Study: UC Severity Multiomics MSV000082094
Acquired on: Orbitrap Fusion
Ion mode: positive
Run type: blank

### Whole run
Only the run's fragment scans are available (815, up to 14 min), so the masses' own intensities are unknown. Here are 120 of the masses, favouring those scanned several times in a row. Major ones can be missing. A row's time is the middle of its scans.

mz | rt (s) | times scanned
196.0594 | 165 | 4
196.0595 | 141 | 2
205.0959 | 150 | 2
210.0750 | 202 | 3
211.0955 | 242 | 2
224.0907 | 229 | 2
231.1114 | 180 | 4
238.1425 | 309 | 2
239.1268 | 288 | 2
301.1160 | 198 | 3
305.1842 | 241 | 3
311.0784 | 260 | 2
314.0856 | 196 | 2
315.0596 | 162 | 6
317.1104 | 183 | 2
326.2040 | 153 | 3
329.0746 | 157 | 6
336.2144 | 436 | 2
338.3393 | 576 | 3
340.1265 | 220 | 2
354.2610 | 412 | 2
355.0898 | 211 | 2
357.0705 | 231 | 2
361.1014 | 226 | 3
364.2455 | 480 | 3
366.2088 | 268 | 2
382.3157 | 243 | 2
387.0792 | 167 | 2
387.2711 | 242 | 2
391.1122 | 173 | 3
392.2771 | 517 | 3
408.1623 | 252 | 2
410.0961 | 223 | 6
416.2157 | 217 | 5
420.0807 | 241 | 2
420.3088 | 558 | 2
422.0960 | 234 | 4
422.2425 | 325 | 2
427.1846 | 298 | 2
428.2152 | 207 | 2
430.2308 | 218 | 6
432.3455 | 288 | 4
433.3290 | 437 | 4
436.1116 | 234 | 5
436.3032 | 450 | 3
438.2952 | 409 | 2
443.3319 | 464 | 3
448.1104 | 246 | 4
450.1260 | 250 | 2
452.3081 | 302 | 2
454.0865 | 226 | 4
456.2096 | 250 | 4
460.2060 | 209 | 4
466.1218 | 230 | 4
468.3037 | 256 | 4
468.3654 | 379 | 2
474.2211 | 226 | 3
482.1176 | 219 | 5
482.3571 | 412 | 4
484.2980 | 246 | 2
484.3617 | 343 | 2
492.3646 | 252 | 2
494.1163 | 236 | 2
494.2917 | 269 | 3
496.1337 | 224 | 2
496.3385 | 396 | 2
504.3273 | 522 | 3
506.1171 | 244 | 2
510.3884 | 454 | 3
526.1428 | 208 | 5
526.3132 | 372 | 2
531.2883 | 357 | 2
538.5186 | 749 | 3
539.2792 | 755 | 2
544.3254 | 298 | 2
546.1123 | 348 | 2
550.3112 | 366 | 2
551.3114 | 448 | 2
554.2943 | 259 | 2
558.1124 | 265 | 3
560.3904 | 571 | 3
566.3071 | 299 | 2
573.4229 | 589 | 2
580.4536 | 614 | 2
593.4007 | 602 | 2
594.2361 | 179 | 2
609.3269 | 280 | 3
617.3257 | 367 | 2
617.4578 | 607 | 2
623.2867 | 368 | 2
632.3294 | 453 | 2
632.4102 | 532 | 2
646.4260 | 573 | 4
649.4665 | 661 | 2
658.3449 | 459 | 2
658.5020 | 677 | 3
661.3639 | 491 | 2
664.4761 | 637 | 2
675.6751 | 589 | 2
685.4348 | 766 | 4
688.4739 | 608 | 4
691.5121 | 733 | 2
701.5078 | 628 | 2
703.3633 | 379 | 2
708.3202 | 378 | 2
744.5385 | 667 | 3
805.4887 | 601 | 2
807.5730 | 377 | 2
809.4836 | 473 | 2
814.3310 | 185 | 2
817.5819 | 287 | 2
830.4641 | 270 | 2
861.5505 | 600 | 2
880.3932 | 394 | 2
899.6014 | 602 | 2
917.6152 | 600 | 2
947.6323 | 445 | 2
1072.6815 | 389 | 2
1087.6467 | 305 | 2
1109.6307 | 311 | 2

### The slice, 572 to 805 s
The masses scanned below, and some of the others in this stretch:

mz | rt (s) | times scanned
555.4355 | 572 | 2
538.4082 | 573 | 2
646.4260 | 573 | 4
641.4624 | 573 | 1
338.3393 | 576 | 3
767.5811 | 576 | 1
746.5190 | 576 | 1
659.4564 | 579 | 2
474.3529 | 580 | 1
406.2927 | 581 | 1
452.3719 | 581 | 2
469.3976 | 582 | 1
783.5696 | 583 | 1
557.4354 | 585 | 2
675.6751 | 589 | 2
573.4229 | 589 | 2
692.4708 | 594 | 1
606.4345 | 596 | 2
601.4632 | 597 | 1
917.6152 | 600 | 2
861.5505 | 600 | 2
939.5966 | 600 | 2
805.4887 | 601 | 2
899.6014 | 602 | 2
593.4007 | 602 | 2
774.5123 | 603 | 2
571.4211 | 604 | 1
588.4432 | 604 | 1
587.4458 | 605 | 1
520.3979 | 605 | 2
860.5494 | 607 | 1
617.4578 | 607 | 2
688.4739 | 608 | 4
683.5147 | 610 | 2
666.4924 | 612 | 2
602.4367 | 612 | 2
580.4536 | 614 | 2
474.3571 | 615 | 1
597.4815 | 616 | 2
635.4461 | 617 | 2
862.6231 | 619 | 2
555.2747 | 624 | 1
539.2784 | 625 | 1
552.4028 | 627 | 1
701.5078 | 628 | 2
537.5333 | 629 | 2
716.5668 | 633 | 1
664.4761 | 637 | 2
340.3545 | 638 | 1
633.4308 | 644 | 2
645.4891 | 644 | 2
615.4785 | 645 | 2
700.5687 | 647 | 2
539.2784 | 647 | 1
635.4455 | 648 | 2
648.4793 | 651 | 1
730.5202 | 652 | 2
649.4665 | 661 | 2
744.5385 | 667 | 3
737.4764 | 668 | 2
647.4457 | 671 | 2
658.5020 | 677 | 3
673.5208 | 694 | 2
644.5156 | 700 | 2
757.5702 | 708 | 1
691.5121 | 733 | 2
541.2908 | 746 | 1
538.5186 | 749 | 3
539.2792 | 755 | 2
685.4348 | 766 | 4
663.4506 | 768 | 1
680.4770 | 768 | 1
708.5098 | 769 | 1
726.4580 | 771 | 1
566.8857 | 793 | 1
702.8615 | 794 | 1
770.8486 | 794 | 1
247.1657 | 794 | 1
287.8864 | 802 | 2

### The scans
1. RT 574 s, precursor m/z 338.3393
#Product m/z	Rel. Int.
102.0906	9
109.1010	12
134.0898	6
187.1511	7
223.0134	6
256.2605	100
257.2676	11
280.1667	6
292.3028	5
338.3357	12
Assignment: Tentative composition C22H44NO+.
Assigned peaks: m/z 256.2605 C16H34NO+ | m/z 109.1010 C8H13+ | m/z 102.0906 C5H12NO+
Structure candidates for C22H43NO [M+H]+, most likely first: N-cyclohexylhexadecanamide, CCCCCCCCCCCCCCCC(=O)NC1CCCCC1 (19%) | something else (81%)

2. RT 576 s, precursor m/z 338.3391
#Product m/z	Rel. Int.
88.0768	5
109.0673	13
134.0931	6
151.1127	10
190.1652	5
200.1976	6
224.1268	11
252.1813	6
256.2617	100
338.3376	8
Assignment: Tentative composition C22H44NO+.
Assigned peaks: m/z 338.3376 C22H44NO+ (precursor) | m/z 256.2617 C16H34NO+
Structure candidates for C22H43NO [M+H]+, most likely first: N-cyclohexylhexadecanamide, CCCCCCCCCCCCCCCC(=O)NC1CCCCC1 (29%) | something else (71%)

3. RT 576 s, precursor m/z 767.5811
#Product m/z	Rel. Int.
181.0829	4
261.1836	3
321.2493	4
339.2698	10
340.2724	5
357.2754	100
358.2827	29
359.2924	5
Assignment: Tentative composition C48H79O7+. This scan alone may not settle the call.
Assigned peaks: m/z 359.2924 C24H39O2+ | m/z 358.2827 C24H38O2+• | m/z 357.2754 C24H37O2+
Structure candidates for C48H78O7 [M+H]+, most likely first: CC(CCC(=O)OC1CCC2(C)C(C1)CC(O)C1C2CCC2(C)C(C(C)CCC(=O)O)CCC12)C1CCC2C3C(O)CC4CC(O)CCC4(C)C3CCC12C (8%) | CC(CCC(=O)OC1CCC2(C)C(CCC3C2CC(O)C2(C)C(C(C)CCC(=O)O)CCC32)C1)C1CCC2C3CCC4CC(O)CCC4(C)C3CC(O)C12C (6%) | something else (86%)

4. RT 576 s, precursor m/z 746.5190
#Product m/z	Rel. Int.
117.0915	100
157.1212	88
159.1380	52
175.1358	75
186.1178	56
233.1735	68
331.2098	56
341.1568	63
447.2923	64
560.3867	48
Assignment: By mass alone: 159.1380 C9H19O2+, 117.0915 C6H13O2+.

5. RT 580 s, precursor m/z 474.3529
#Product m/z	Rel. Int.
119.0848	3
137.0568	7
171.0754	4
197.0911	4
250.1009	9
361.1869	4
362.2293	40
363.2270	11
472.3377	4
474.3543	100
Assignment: Tentative composition C29H48NO4+. This scan alone may not settle the call.
Assigned peaks: m/z 474.3543 C29H48NO4+ (precursor) | m/z 362.2293 C21H32NO4+ | m/z 119.0848 C9H11+

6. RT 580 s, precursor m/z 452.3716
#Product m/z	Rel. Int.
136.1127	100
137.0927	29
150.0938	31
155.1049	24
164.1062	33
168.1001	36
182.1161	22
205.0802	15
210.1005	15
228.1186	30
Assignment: Tentative composition C27H50NO4+.
Assigned peaks: m/z 182.1161 C10H16NO2+ | m/z 168.1001 C9H14NO2+ | m/z 164.1062 C10H14NO+ | m/z 155.1049 C9H15O2+ | m/z 136.1127 C9H14N+

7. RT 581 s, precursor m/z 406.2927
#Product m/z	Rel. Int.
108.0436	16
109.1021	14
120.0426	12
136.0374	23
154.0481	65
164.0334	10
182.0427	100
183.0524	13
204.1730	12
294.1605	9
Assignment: Tentative composition C24H40NO4+.
Assigned peaks: m/z 204.1730 C14H22N+ | m/z 183.0524 C8H9NO4+• | m/z 182.0427 C8H8NO4+ | m/z 164.0334 C8H6NO3+ | m/z 154.0481 C7H8NO3+ | m/z 108.0436 C6H6NO+

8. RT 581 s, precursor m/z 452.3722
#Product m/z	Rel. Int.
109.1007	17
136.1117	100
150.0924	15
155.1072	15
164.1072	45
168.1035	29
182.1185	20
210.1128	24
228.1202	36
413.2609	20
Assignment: Tentative composition C27H50NO4+. This scan alone may not settle the call.
Assigned peaks: m/z 210.1128 C11H16NO3+ | m/z 164.1072 C10H14NO+ | m/z 155.1072 C9H15O2+ | m/z 136.1117 C9H14N+ | m/z 109.1007 C8H13+

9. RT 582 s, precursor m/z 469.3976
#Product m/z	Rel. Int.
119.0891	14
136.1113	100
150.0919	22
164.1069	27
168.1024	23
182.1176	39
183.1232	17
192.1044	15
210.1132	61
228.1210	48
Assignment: Tentative composition C27H53N2O4+. Another ion of the same compound would help confirm this.
Assigned peaks: m/z 228.1210 C11H18NO4+ | m/z 210.1132 C11H16NO3+ | m/z 182.1176 C10H16NO2+ | m/z 168.1024 C9H14NO2+ | m/z 164.1069 C10H14NO+ | m/z 150.0919 C9H12NO+ | m/z 136.1113 C9H14N+

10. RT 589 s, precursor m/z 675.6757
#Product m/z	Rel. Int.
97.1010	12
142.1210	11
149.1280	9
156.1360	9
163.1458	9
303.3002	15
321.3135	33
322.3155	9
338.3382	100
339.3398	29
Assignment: Composition C44H87N2O2+; not identified further.
Assigned peaks: m/z 338.3382 C22H44NO+ | m/z 321.3135 C22H41O+ | m/z 303.3002 C17H39N2O2+ | m/z 149.1280 C6H17N2O2+ | m/z 142.1210 C8H16NO+ | m/z 97.1010 C7H13+

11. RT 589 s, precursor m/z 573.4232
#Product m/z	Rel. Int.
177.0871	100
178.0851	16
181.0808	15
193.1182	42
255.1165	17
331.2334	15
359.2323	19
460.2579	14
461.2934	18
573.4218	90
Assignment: Ranked ion formulas (unconfirmed): C34H57N2O5+, score 0.12.

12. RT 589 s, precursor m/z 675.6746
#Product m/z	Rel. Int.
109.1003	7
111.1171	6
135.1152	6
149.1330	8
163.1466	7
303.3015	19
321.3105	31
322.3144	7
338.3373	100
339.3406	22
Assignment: Composition C44H87N2O2+; not identified further. Some main peaks are unassigned, so the spectrum may be mixed.

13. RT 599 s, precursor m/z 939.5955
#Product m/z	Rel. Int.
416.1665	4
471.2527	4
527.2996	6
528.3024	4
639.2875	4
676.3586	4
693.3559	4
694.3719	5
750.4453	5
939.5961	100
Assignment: Tentative composition C56H84NaO10+. This spectrum alone may not be enough to confirm it.
Assigned peaks: m/z 939.5961 C56H84NaO10+ (precursor) | m/z 750.4453 C46H63NaO7+• | m/z 694.3719 C40H54O10+• | m/z 639.2875 C37H44NaO8+
Structure candidates for C56H84O10 [M+Na]+, most likely first: CC(C)(C)c1cc(CCC(=O)OCC(CO)(COC(=O)CCc2cc(C(C)(C)C)c(O)c(C(C)(C)C)c2)COC(=O)CCc2cc(C(C)(C)C)c(O)c(C(C)(C)C)c2)cc(C(C)(C)C)c1O (20%) | COCC(COC(=O)CCc1cc(C(C)C)c(O)c(C(C)(C)C)c1)(COC(=O)CCc1cc(C(C)(C)C)c(O)c(C(C)(C)C)c1)COC(=O)CCc1cc(C(C)(C)C)c(O)c(C(C)(C)C)c1 (3%) | something else (77%)

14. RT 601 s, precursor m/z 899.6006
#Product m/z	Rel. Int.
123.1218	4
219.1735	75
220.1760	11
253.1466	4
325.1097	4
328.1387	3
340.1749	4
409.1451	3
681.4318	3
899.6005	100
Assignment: Tentative composition C56H83O9+.
Assigned peaks: m/z 899.6005 C56H83O9+ (precursor) | m/z 681.4318 C41H61O8+ | m/z 409.1451 C20H25O9+ | m/z 219.1735 C15H23O+
Structure candidates for C56H84O10 [M+H-H2O]+, most likely first: CC(C)(C)c1cc(CCC(=O)OCC(CO)(COC(=O)CCc2cc(C(C)(C)C)c(O)c(C(C)(C)C)c2)COC(=O)CCc2cc(C(C)(C)C)c(O)c(C(C)(C)C)c2)cc(C(C)(C)C)c1O (32%) | something else (68%)

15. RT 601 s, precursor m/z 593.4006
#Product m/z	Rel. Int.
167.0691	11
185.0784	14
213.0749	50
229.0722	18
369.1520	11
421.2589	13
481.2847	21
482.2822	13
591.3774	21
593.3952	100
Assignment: Tentative composition C32H58NaO8+. This scan alone may not settle the call.

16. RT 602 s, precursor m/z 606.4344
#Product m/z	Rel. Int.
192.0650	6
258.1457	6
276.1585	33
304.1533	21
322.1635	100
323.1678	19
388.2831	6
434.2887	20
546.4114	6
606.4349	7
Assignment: Ranked ion formulas (unconfirmed): C35H60NO7+, score 0.50. Under C35H60NO7+: assigned ions: 546.4114 C33H56NO5+, 434.2887 C25H40NO5+, 388.2831 C24H38NO3+, 322.1635 C17H24NO5+, 304.1533 C17H22NO4+, 276.1585 C16H22NO3+, 192.0650 C10H10NO3+.

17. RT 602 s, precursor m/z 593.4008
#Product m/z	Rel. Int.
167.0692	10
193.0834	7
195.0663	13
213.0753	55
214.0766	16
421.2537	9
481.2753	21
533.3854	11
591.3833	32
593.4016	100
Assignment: Likely formula C32H58O8 ([M+Na]+, ion C32H58NaO8+). This scan alone may not settle the call.
Assigned peaks: m/z 593.4016 C32H58NaO8+ (precursor) | m/z 533.3854 C32H53O6+ | m/z 481.2753 C24H42NaO8+ | m/z 421.2537 C22H38NaO6+ | m/z 213.0753 C10H13O5+ | m/z 193.0834 C9H14NaO3+ | m/z 167.0692 C9H11O3+
Structure candidates for C32H58O8 [M+Na]+, most likely first: tris(2-ethylhexyl) 2-acetyloxypropane-1,2,3-tricarboxylate, CCCCC(CC)COC(=O)CC(CC(=O)OCC(CC)CCCC)(OC(C)=O)C(=O)OCC(CC)CCCC (41%) | CC(=O)OC(CC(=O)OCCCCCC(C)C)(CC(=O)OCCCCCC(C)C)C(=O)OCCCCCC(C)C (5%) | something else (54%)

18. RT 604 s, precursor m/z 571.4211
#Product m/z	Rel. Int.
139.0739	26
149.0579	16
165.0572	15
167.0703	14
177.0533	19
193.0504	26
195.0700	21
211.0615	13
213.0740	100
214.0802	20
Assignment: Comes out with scan 17, and together they fit one molecule, C32H58O8, as [M+Na]+ there and [M+H]+ here. So this ion is probably C32H59O8+.
Assigned peaks: m/z 213.0740 C10H13O5+ | m/z 177.0533 C10H9O3+ | m/z 167.0703 C9H11O3+ | m/z 149.0579 C9H9O2+ | m/z 139.0739 C8H11O2+

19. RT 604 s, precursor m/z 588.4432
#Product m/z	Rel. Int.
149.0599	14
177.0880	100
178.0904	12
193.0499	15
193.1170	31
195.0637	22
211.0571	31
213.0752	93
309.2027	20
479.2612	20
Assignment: Appears at about the same time as scan 17, and the two masses fit one molecule, C32H58O8, as [M+Na]+ there and [M+NH4]+ here. So this ion is probably C32H62NO8+.

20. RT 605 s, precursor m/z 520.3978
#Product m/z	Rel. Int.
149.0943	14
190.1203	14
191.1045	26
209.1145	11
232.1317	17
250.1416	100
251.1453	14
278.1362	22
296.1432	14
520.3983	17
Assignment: Tentative composition C31H54NO5+. This scan alone may not settle the call.
Assigned peaks: m/z 520.3983 C31H54NO5+ (precursor) | m/z 278.1362 C15H20NO4+ | m/z 250.1416 C14H20NO3+ | m/z 232.1317 C14H18NO2+ | m/z 191.1045 C12H15O2+ | m/z 149.0943 C10H13O+

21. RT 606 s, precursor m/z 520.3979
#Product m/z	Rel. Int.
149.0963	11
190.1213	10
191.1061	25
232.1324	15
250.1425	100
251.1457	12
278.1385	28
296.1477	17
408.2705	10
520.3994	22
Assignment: Tentative composition C31H54NO5+. This scan alone may not settle the call.
Assigned peaks: m/z 520.3994 C31H54NO5+ (precursor) | m/z 408.2705 C23H38NO5+ | m/z 296.1477 C15H22NO5+ | m/z 278.1385 C15H20NO4+ | m/z 250.1425 C14H20NO3+ | m/z 232.1324 C14H18NO2+ | m/z 191.1061 C12H15O2+ | m/z 190.1213 C12H16NO+ | m/z 149.0963 C10H13O+

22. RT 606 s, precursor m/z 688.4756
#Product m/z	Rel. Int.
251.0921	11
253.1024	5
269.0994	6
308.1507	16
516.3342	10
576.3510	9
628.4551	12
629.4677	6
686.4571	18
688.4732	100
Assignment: Precursor loses C2H4O2 to 628.4551.

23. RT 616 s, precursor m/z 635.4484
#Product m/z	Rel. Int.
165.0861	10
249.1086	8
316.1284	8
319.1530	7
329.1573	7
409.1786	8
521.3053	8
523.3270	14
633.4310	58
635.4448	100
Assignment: Unknown.

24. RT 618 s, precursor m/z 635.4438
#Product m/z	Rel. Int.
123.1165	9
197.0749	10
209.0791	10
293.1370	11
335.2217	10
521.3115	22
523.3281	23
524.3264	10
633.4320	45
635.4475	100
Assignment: By mass alone: 123.1165 C9H15+.

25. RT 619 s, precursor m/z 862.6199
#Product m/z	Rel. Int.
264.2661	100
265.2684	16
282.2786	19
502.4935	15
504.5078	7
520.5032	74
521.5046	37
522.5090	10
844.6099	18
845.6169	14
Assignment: [M+H]+ of C46H87NO13. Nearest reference: Hex2Cer 18:1;O2/16:0; the fit is partial. Double-bond positions are not determined. Belongs to dihexosylceramide.
Assigned peaks: m/z 282.2786 C18H36NO+ | m/z 264.2661 C18H34N+

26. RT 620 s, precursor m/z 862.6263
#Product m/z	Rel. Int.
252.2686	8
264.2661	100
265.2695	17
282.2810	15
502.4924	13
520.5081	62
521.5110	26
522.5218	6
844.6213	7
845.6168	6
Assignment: Lipid Hex2Cer 18:1;O2/16:0 (C46H87NO13, [M+H]+), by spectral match.
Assigned peaks: m/z 522.5218 C34H68NO2+ | m/z 520.5081 C34H66NO2+ | m/z 264.2661 C18H34N+ | m/z 252.2686 C17H34N+

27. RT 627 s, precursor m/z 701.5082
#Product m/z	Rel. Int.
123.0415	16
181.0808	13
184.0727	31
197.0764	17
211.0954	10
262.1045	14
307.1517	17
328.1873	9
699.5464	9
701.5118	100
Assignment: No annotation.

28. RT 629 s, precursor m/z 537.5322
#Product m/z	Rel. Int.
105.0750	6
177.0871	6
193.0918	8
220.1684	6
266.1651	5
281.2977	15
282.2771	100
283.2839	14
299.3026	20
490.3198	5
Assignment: Likely formula C34H68N2O2 ([M+H]+, ion C34H69N2O2+). Likely class: Fatty Acyls.
Assigned peaks: m/z 299.3026 C18H39N2O+ | m/z 282.2771 C18H36NO+ | m/z 220.1684 C14H22NO+
Structure candidates for C34H68N2O2 [M+H]+, most likely first: N-[2-(hexadecanoylamino)ethyl]hexadecanamide, CCCCCCCCCCCCCCCC(=O)NCCNC(=O)CCCCCCCCCCCCCCC (39%) | 2-hexyl-N-[2-(2-hexyldecanoylamino)ethyl]decanamide, CCCCCCCCC(CCCCCC)C(=O)NCCNC(=O)C(CCCCCC)CCCCCCCC (4%) | something else (57%)

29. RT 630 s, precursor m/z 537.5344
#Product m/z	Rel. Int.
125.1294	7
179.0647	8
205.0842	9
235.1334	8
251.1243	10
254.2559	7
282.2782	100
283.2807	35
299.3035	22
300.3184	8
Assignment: Likely formula C34H68N2O2 ([M+H]+, ion C34H69N2O2+).
Assigned peaks: m/z 299.3035 C18H39N2O+ | m/z 282.2782 C18H36NO+
Structure candidates for C34H68N2O2 [M+H]+, most likely first: N-[2-(hexadecanoylamino)ethyl]hexadecanamide, CCCCCCCCCCCCCCCC(=O)NCCNC(=O)CCCCCCCCCCCCCCC (39%) | 2-hexyl-N-[2-(2-hexyldecanoylamino)ethyl]decanamide, CCCCCCCCC(CCCCCC)C(=O)NCCNC(=O)C(CCCCCC)CCCCCCCC (4%) | something else (57%)

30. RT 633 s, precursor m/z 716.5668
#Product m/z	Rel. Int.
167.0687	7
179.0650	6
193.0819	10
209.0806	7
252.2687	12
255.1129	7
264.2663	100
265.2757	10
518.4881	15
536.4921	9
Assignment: Tentative composition C40H78NO9+. Likely class: Sphingolipids.
Assigned peaks: m/z 518.4881 C34H64NO2+ | m/z 264.2663 C18H34N+ | m/z 252.2687 C17H34N+ | m/z 209.0806 C11H13O4+ | m/z 167.0687 C9H11O3+

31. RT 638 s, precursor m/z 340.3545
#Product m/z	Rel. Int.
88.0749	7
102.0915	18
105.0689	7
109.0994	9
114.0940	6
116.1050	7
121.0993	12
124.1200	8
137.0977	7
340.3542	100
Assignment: Tentative composition C22H46NO+. This spectrum alone may not be enough to confirm it.

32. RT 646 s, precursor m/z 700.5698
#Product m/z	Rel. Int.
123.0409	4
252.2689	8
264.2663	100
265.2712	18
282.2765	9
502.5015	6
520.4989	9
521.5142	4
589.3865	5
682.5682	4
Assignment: hexosylceramide; HexCer 18:1;O2/16:0; C40H77NO8; [M+H]+.
Assigned peaks: m/z 282.2765 C18H36NO+ | m/z 264.2663 C18H34N+ | m/z 252.2689 C17H34N+

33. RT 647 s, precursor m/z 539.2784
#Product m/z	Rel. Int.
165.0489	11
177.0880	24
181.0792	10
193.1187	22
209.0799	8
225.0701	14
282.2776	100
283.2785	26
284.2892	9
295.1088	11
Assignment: Tentative composition C26H44NaO10+. This spectrum alone may not be enough to confirm it. Some main peaks are unassigned, so the spectrum may be mixed.

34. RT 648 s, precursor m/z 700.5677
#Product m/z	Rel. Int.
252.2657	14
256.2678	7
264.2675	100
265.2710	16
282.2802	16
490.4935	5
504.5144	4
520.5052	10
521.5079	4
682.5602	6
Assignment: The fragments point to hexosylceramide: HexCer 18:1;O2/16:0, C40H77NO8, [M+H]+.
Assigned peaks: m/z 682.5602 C40H76NO7+ | m/z 520.5052 C34H66NO2+ | m/z 490.4935 C33H64NO+ | m/z 282.2802 C18H36NO+ | m/z 264.2675 C18H34N+ | m/z 252.2657 C17H34N+

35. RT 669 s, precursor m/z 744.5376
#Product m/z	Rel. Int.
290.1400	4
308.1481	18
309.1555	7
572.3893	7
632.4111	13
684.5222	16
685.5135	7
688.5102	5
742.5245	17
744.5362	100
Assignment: Precursor loses C2H4O2 to 684.5222.

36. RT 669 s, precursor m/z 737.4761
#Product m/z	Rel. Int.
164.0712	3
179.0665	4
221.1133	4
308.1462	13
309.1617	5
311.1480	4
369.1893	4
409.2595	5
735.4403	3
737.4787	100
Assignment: Not annotated.

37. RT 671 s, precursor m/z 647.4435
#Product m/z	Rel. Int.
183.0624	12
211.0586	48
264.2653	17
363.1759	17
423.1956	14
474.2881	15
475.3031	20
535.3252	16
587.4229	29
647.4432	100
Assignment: Precursor loses C2H4O2 to 587.4229.

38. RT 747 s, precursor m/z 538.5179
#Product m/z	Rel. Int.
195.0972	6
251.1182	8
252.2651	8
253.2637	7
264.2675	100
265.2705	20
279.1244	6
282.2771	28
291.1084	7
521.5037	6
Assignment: The fragments point to ceramide: Cer 18:1;O2/16:0, C34H67NO3, [M+H]+. Double-bond positions are not determined.
Assigned peaks: m/z 282.2771 C18H36NO+ | m/z 264.2675 C18H34N+

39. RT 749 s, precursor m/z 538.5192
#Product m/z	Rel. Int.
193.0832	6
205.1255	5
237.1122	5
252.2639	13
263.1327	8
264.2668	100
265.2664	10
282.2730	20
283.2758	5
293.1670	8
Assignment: Tentatively the lipid Cer 34:1;O2 (C34H67NO3, [M+H]+).
Assigned peaks: m/z 264.2668 C18H34N+

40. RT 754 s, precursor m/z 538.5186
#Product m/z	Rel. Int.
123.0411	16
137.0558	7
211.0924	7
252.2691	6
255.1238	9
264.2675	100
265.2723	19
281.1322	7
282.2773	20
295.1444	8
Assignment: The fragments point to ceramide: Cer 18:1;O2/16:0, C34H67NO3, [M+H]+. Double-bond positions are not determined.
Assigned peaks: m/z 282.2773 C18H36NO+ | m/z 264.2675 C18H34N+ | m/z 252.2691 C17H34N+

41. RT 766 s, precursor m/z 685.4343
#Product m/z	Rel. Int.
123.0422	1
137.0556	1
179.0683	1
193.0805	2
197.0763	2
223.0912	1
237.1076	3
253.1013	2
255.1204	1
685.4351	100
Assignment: Tentative composition C42H63NaO4P+. Another ion of the same compound would help confirm this.

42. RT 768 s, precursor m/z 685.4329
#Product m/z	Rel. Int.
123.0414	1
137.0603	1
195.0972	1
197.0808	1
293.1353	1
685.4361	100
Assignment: Tentative composition C42H63NaO4P+. Another ion of the same compound would help confirm this.

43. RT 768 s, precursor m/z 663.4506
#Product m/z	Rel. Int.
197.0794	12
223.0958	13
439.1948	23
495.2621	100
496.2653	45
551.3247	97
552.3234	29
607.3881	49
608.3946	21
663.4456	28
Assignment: [M+H]+ of C42H63O4P, probably Tris(2,4-di-tert-butylphenyl)phosphate, CC(C)(C)c1ccc(OP(=O)(Oc2ccc(C(C)(C)C)cc2C(C)(C)C)Oc2ccc(C(C)(C)C)cc2C(C)(C)C)c(C(C)(C)C)c1. Likely class: Organic phosphoric acids and derivatives.
Assigned peaks: m/z 663.4456 C42H64O4P+ (precursor) | m/z 608.3946 C38H57O4P+• | m/z 607.3881 C38H56O4P+ | m/z 551.3247 C34H48O4P+ | m/z 495.2621 C30H40O4P+
Structure candidates for C42H63O4P [M+H]+, most likely first: Tris(2,4-di-tert-butylphenyl)phosphate, CC(C)(C)c1ccc(OP(=O)(Oc2ccc(C(C)(C)C)cc2C(C)(C)C)Oc2ccc(C(C)(C)C)cc2C(C)(C)C)c(C(C)(C)C)c1 (78%) | something else (22%)

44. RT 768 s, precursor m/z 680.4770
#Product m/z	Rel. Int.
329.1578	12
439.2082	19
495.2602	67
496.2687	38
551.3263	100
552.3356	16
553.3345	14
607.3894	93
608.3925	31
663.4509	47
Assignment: Appears at about the same time as scan 43, and the two masses fit one molecule, C42H63O4P, as [M+H]+ there and [M+NH4]+ here. So this ion is probably C42H67NO4P+.
Assigned peaks: m/z 663.4509 C42H64O4P+ | m/z 607.3894 C38H56O4P+ | m/z 552.3356 C34H49O4P+• | m/z 551.3263 C34H48O4P+ | m/z 496.2687 C30H41O4P+• | m/z 495.2602 C30H40O4P+

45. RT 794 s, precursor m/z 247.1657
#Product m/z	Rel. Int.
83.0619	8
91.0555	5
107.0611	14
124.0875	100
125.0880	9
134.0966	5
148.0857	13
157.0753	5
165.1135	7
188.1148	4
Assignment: Tentative composition C12H19N6+.
Assigned peaks: m/z 165.1135 C8H13N4+ | m/z 157.0753 C10H9N2+ | m/z 148.0857 C8H10N3+ | m/z 134.0966 C9H12N+ | m/z 124.0875 C6H10N3+ | m/z 107.0611 C6H7N2+

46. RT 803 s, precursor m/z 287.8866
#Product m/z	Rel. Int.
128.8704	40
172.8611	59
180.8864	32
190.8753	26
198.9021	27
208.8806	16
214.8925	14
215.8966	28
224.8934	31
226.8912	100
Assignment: Likely inorganic or metal-containing ion. This scan alone may not settle the call.

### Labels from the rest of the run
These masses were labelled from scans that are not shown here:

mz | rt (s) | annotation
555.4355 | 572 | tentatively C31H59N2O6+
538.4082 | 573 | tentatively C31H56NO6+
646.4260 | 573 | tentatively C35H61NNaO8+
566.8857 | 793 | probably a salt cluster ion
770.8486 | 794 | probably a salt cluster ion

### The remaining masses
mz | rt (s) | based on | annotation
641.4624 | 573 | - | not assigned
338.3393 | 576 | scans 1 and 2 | tentatively C22H44NO+
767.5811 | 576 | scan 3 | tentatively C48H79O7+
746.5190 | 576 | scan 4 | not assigned
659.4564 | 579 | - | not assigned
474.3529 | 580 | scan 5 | tentatively C29H48NO4+
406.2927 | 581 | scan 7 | tentatively C24H40NO4+
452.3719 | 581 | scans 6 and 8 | tentatively C27H50NO4+
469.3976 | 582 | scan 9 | tentatively C27H53N2O4+
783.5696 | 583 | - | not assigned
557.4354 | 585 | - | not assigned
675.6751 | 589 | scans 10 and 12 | C44H87N2O2+
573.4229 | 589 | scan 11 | not assigned
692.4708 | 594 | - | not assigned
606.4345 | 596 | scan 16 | not assigned
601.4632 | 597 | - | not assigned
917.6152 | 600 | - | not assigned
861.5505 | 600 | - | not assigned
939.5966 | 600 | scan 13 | tentatively C56H84NaO10+
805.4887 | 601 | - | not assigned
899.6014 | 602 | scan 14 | tentatively C56H83O9+
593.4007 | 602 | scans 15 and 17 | probably C32H58O8 [M+Na]+
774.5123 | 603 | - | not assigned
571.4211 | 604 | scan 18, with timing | probably [M+H]+ of the molecule that gives 593.4007 (C32H58O8)
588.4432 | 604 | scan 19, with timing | probably [M+NH4]+ of the molecule that gives 593.4007 (C32H58O8)
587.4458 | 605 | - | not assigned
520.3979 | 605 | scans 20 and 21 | tentatively C31H54NO5+
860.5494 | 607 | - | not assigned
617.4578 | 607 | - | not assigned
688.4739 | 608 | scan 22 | not assigned
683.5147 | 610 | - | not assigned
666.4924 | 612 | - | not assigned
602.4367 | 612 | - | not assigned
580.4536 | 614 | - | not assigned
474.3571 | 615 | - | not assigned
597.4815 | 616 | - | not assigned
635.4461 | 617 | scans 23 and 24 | not assigned
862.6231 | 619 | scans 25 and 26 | putatively Hex2Cer 18:1;O2/16:0, C46H87NO13 [M+H]+
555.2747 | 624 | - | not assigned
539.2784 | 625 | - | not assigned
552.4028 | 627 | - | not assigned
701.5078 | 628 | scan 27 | not assigned
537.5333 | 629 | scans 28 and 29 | probably C34H68N2O2 [M+H]+
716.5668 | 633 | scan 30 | tentatively C40H78NO9+
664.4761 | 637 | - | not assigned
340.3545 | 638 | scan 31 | tentatively C22H46NO+
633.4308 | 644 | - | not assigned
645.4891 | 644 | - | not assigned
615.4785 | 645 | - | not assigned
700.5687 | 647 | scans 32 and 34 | HexCer 18:1;O2/16:0, C40H77NO8 [M+H]+
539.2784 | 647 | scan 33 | tentatively C26H44NaO10+ (the spectrum may be mixed)
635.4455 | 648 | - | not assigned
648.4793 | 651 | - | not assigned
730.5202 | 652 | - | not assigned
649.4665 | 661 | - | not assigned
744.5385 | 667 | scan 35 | not assigned
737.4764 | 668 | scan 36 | not assigned
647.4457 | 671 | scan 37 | not assigned
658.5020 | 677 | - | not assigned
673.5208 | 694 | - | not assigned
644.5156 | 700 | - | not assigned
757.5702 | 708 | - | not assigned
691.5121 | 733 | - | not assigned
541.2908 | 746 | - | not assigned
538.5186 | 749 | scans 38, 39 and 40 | Cer 18:1;O2/16:0, C34H67NO3 [M+H]+
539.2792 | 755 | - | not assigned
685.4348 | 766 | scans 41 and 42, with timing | probably [M+Na]+ of the molecule that gives 663.4506 (likely Tris(2,4-di-tert-butylphenyl)phosphate), usually a lab contaminant
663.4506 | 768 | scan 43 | likely Tris(2,4-di-tert-butylphenyl)phosphate, C42H63O4P [M+H]+, usually a lab contaminant
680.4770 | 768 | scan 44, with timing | probably [M+NH4]+ of the molecule that gives 663.4506 (likely Tris(2,4-di-tert-butylphenyl)phosphate), usually a lab contaminant
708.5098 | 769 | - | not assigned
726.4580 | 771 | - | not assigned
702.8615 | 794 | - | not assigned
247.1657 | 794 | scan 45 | tentatively C12H19N6+
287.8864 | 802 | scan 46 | probably an inorganic or metal-containing ion

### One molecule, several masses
- At 602 s, 3 masses probably come from one molecule, C32H58O8: 593.4007 [M+Na]+, 571.4211 [M+H]+ and 588.4432 [M+NH4]+.
- At 768 s, 3 masses probably come from one molecule, likely Tris(2,4-di-tert-butylphenyl)phosphate (C42H63O4P), usually a lab contaminant: 663.4506 [M+H]+, 685.4348 [M+Na]+ and 680.4770 [M+NH4]+.